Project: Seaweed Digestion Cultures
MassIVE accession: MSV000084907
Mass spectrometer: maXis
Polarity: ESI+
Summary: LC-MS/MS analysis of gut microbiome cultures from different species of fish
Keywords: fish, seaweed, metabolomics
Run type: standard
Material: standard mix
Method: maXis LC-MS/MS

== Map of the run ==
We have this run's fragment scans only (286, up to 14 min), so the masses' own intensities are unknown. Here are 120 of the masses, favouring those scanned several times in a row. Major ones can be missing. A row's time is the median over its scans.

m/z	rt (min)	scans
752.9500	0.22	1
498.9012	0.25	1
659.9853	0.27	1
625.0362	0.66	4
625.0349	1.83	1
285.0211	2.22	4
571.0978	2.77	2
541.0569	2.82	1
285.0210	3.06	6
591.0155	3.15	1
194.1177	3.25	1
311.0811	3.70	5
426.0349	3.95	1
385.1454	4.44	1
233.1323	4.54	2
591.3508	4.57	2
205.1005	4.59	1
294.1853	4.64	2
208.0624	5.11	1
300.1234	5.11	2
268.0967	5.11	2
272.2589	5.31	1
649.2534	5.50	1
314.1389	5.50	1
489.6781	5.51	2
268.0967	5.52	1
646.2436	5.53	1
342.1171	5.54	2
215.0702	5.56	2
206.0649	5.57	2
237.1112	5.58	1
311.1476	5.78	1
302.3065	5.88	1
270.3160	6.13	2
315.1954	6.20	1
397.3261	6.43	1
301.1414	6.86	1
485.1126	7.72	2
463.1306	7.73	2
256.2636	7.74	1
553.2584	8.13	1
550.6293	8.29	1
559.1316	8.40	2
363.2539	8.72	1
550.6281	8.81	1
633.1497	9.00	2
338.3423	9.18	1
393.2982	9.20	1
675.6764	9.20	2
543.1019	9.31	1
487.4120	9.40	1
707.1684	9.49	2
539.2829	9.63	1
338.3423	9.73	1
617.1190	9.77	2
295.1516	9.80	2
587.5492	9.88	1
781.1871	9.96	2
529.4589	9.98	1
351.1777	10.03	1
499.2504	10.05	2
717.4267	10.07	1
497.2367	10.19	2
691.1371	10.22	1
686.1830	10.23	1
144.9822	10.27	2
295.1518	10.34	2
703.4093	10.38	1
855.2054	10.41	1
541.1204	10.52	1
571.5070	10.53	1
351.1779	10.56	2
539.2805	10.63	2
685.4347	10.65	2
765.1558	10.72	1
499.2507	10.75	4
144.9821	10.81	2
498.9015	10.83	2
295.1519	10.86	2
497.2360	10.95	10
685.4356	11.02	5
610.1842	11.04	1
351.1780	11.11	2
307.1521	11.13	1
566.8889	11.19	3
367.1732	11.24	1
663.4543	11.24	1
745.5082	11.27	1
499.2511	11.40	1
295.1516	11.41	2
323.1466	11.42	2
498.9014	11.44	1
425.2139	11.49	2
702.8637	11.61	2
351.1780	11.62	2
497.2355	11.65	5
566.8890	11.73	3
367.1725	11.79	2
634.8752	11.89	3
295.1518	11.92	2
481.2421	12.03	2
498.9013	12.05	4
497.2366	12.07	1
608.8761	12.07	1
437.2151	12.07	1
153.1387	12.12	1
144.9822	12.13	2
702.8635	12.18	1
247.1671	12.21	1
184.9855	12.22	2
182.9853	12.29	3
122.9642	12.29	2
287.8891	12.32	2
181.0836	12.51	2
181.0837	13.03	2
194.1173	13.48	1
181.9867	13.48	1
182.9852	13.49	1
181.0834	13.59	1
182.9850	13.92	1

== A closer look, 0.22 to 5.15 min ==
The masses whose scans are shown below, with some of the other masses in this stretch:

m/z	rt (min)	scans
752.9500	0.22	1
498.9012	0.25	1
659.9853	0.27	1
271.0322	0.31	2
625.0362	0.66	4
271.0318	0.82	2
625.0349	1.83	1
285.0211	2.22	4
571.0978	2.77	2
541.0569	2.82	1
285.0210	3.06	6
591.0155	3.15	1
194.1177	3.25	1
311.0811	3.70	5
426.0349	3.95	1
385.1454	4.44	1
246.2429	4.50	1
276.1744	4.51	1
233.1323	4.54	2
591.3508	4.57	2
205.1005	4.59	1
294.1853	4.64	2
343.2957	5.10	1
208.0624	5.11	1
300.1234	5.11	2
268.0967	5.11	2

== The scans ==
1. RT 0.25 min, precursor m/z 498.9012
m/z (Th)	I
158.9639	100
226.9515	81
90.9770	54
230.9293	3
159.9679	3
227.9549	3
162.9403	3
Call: Likely salt cluster ion.

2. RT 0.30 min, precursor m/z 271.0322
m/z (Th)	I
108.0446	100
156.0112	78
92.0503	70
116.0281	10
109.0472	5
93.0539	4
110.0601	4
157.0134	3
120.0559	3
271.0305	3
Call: Putatively sulfamethizole (C9H10N4O2S2, [M+H]+): Cc1nnc(NS(=O)(=O)c2ccc(N)cc2)s1.
Peaks: m/z 92.0503 C6H6N+ (loss of C3H5N3O2S2); m/z 108.0446 C6H6NO+ (loss of C3H5N3OS2); m/z 110.0601 C6H8NO+ (loss of C3H3N3OS2); m/z 116.0281 C3H6N3S+ (loss of C6H5NO2S); m/z 120.0559 C6H6N3+ (loss of C3H5NO2S2); m/z 156.0112 C6H6NO2S+ (loss of C3H5N3S); m/z 271.0305 C9H11N4O2S2+ (precursor)

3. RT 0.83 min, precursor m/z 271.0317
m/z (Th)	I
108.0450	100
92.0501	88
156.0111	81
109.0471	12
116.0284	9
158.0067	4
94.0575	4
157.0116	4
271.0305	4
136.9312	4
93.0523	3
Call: [M+H]+, C9H10N4O2S2, S(=O)(=O)(Nc1nnc(C)s1)c1ccc(N)cc1, sulfamethizole [level 2]. Compound class: Benzenoids > Benzene and substituted derivatives.
Peaks: m/z 92.0501 C6H6N+ (loss of C3H5N3O2S2); m/z 108.0450 C6H6NO+ (loss of C3H5N3OS2); m/z 116.0284 C3H6N3S+ (loss of C6H5NO2S); m/z 156.0111 C6H6NO2S+ (loss of C3H5N3S); m/z 271.0305 C9H11N4O2S2+ (precursor)

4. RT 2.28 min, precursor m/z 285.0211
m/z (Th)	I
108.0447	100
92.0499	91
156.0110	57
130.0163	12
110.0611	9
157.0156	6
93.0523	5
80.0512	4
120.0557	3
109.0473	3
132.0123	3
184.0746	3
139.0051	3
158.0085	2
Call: Putatively Sulfachloropyridazine (C10H9ClN4O2S, [M+H]+): Nc1ccc(S(=O)(=O)Nc2ccc(Cl)nn2)cc1.
Peaks: m/z 92.0499 C6H6N+ (loss of C4H4ClN3O2S); m/z 108.0447 C6H6NO+ (loss of C4H4ClN3OS); m/z 110.0611 C6H8NO+ (loss of C4H2ClN3OS); m/z 120.0557 C6H6N3+ (loss of C4H4ClNO2S); m/z 130.0163 C4H5ClN3+ (loss of C6H5NO2S); m/z 156.0110 C6H6NO2S+ (loss of C4H4ClN3)

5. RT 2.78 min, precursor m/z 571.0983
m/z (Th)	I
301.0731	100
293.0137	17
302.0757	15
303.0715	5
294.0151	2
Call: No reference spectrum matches. Formula candidates: C29H19N2O11+, score 0.08.

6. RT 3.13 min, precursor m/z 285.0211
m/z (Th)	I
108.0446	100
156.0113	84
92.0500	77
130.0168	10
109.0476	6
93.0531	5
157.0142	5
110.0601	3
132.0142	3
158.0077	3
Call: [M+H]+ of Sulfachloropyridazine (C10H9ClN4O2S); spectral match. Nc1ccc(S(=O)(=O)Nc2ccc(Cl)nn2)cc1.
Peaks: m/z 92.0500 C6H6N+ (loss of C4H4ClN3O2S); m/z 108.0446 C6H6NO+ (loss of C4H4ClN3OS); m/z 110.0601 C6H8NO+ (loss of C4H2ClN3OS); m/z 130.0168 C4H5ClN3+ (loss of C6H5NO2S); m/z 156.0113 C6H6NO2S+ (loss of C4H4ClN3)

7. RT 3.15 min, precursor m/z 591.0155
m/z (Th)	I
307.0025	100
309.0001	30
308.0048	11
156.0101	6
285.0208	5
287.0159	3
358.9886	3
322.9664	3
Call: Composition C20H18Cl2N8NaO4S2+; not identified further. Class: Benzene and substituted derivatives.

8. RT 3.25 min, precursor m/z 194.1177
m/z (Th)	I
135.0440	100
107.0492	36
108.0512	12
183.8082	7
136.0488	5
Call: Composition C11H16NO2+; not identified further.
Peaks: m/z 107.0492 C7H7O+ (loss of C4H9NO); m/z 135.0440 C8H7O2+ (loss of C3H9N)
Chance of each structure: (4-carboxyphenyl)methyl-trimethylazanium, C[N+](C)(C)Cc1ccc(C(=O)O)cc1 as [M]+, p=0.14; 2-phenyl-2-(trimethylazaniumyl)acetate, C[N+](C)(C)C(C(=O)[O-])c1ccccc1 as [M+H]+, p=0.03; C[N+](C)(C)CC(=O)c1ccc(O)cc1 as [M]+ (in silico), p=0.03; none of these, p=0.80

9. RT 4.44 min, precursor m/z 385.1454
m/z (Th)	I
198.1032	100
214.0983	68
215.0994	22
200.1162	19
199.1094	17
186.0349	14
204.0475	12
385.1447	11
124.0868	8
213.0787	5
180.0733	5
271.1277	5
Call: C18H21N6O2S+; most likely C18H20N6O2S as [M+H]+. No structure assigned. Class: Benzene and substituted derivatives.
Peaks: m/z 124.0868 C6H10N3+; m/z 204.0475 C11H10NOS+ (loss of C7H11N5O); m/z 214.0983 C12H12N3O+ (loss of C6H9N3OS); m/z 271.1277 C16H19N2S+ (loss of C2H2N4O2); m/z 385.1447 C18H21N6O2S+ (precursor)
Chance of each structure for C18H20N6O2S [M+H]+: Cc1cc(C)nc(Nc2ccc(S(=O)(=O)Nc3nc(C)cc(C)n3)cc2)n1 (in silico), p=0.23; none of these, p=0.77

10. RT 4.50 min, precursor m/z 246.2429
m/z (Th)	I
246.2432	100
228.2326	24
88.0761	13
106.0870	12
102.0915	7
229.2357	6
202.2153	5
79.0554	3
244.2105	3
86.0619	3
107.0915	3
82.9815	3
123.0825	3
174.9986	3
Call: C14H32NO2+; most likely C14H31NO2 as [M+H]+. No structure assigned. A better scan would help confirm this.
Peaks: m/z 88.0761 C4H10NO+ (loss of C10H22O); m/z 102.0915 C5H12NO+ (loss of C9H20O); m/z 106.0870 C4H12NO2+ (loss of C10H20); m/z 228.2326 C14H30NO+ (loss of H2O); m/z 246.2432 C14H32NO2+ (precursor)
Chance of each structure for C14H28O2 [M+NH4]+: Myristic acid, CCCCCCCCCCCCCC(=O)O, p=0.18; none of these, p=0.82

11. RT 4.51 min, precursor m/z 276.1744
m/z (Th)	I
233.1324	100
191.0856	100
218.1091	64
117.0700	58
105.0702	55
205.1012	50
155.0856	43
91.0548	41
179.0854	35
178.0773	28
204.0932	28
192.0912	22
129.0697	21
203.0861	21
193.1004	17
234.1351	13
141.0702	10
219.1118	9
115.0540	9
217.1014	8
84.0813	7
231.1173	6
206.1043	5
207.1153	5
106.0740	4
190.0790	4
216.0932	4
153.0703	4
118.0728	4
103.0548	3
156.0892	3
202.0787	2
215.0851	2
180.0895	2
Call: Composition C20H22N+; not identified further. Class: Dibenzocycloheptenes.
Peaks: m/z 84.0813 C5H10N+ (loss of C15H12); m/z 91.0548 C7H7+ (loss of C13H15N); m/z 105.0702 C8H9+ (loss of C12H13N); m/z 115.0540 C9H7+ (loss of C11H15N); m/z 117.0700 C9H9+ (loss of C11H13N); m/z 129.0697 C10H9+ (loss of C10H13N); m/z 141.0702 C11H9+ (loss of C9H13N); m/z 155.0856 C12H11+ (loss of C8H11N); m/z 178.0773 C14H10+•; m/z 179.0854 C14H11+ (loss of C6H11N); m/z 191.0856 C15H11+ (loss of C5H11N); m/z 203.0861 C16H11+ (loss of C4H11N); m/z 204.0932 C16H12+•; m/z 205.1012 C16H13+ (loss of C4H9N); m/z 217.1014 C17H13+ (loss of C3H9N); m/z 218.1091 C17H14+•; m/z 231.1173 C18H15+ (loss of C2H7N); m/z 233.1324 C18H17+ (loss of C2H5N)

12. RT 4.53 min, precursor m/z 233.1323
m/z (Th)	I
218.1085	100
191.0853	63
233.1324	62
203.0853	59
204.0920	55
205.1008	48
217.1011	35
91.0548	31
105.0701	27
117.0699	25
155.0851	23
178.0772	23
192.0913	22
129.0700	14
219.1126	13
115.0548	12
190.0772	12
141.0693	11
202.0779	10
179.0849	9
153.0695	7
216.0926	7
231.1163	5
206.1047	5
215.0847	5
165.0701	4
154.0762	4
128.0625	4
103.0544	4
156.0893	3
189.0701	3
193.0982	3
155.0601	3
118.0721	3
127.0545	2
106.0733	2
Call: Composition C18H17+; not identified further. Class: Dibenzocycloheptenes.
Peaks: m/z 91.0548 C7H7+ (loss of C11H10); m/z 105.0701 C8H9+ (loss of C10H8); m/z 115.0548 C9H7+ (loss of C9H10); m/z 117.0699 C9H9+ (loss of C9H8); m/z 129.0700 C10H9+ (loss of C8H8); m/z 141.0693 C11H9+ (loss of C7H8); m/z 153.0695 C12H9+ (loss of C6H8); m/z 155.0851 C12H11+ (loss of C6H6); m/z 178.0772 C14H10+•; m/z 179.0849 C14H11+ (loss of C4H6); m/z 190.0772 C15H10+•; m/z 191.0853 C15H11+ (loss of C3H6); m/z 203.0853 C16H11+ (loss of C2H6); m/z 205.1008 C16H13+ (loss of C2H4); m/z 217.1011 C17H13+ (loss of CH4); m/z 218.1085 C17H14+•; m/z 233.1324 C18H17+ (precursor)

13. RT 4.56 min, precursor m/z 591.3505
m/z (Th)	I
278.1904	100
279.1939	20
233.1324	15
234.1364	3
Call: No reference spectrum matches. No confident formula.

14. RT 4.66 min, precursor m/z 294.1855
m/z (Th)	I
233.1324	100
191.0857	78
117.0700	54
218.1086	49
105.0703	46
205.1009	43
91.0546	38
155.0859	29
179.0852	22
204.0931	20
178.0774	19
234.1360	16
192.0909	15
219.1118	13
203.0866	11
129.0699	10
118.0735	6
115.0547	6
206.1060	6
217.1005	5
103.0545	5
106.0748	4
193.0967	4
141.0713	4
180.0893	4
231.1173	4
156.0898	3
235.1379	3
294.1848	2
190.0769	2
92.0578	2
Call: Composition C20H24NO+; not identified further.
Peaks: m/z 91.0546 C7H7+; m/z 103.0545 C8H7+ (loss of C12H17NO); m/z 105.0703 C8H9+ (loss of C12H15NO); m/z 115.0547 C9H7+ (loss of C11H17NO); m/z 117.0700 C9H9+ (loss of C11H15NO); m/z 129.0699 C10H9+ (loss of C10H15NO); m/z 155.0859 C12H11+ (loss of C8H13NO); m/z 178.0774 C14H10+•; m/z 179.0852 C14H11+ (loss of C6H13NO); m/z 191.0857 C15H11+ (loss of C5H13NO); m/z 204.0931 C16H12+•; m/z 205.1009 C16H13+ (loss of C4H11NO); m/z 218.1086 C17H14+•; m/z 233.1324 C18H17+ (loss of C2H7NO); m/z 294.1848 C20H24NO+ (precursor)

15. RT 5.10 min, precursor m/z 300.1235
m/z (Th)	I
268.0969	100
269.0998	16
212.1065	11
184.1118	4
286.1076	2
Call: C17H18NO4+; most likely C17H17NO4 as [M+H]+. No structure assigned. Class: Coumarins and derivatives.
Peaks: m/z 184.1118 C13H14N+ (loss of C4H4O4); m/z 212.1065 C14H14NO+ (loss of C3H4O3); m/z 268.0969 C16H14NO3+ (loss of CH4O)
Chance of each structure for C17H17NO4 [M+H]+: COC(=O)c1cc2cc3c4c(c2oc1=O)CCCN4CCC3 (in silico), p=0.20; none of these, p=0.80

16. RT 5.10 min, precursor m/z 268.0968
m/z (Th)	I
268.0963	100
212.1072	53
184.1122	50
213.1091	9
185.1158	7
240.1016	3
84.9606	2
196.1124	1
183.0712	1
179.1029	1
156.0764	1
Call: Composition C16H14NO3+; not identified further. Class: Coumarins and derivatives.
Peaks: m/z 184.1122 C13H14N+ (loss of C3O3); m/z 212.1072 C14H14NO+ (loss of C2O2); m/z 240.1016 C15H14NO2+ (loss of CO); m/z 268.0963 C16H14NO3+ (precursor)

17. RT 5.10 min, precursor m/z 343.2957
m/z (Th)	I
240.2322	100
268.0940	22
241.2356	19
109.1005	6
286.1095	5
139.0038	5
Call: Best ion formula, uncertain: C19H39N2O3+. This spectrum alone may not be enough to confirm it.
Peaks: m/z 109.1005 C8H13+; m/z 240.2322 C15H30NO+ (loss of C4H9NO2)

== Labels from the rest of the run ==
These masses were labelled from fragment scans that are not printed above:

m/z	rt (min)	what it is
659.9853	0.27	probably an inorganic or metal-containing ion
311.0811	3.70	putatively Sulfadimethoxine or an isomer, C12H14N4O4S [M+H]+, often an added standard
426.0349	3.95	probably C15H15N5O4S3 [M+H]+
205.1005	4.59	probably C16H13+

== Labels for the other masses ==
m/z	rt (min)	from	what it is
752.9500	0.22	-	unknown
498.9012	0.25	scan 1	probably a salt cluster ion
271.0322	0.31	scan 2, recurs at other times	putatively sulfamethizole, C9H10N4O2S2 [M+H]+, often an added standard (perhaps background, or a peak's tail)
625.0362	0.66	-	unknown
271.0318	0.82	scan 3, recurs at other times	putatively sulfamethizole, C9H10N4O2S2 [M+H]+, often an added standard (perhaps background, or a peak's tail)
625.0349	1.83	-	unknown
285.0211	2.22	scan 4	putatively Sulfachloropyridazine, C10H9ClN4O2S [M+H]+, often an added standard
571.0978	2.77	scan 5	unknown
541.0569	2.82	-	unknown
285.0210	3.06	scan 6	putatively Sulfachloropyridazine, C10H9ClN4O2S [M+H]+, often an added standard
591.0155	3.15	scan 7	C20H18Cl2N8NaO4S2+
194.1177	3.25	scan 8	C11H16NO2+
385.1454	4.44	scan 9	probably C18H20N6O2S [M+H]+
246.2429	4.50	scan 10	probably C14H31NO2 [M+H]+
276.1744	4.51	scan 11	C20H22N+
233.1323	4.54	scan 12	C18H17+
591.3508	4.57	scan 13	unknown
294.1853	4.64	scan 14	C20H24NO+
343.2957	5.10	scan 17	tentatively C19H39N2O3+
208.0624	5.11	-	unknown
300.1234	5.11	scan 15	probably C17H17NO4 [M+H]+
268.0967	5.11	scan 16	C16H14NO3+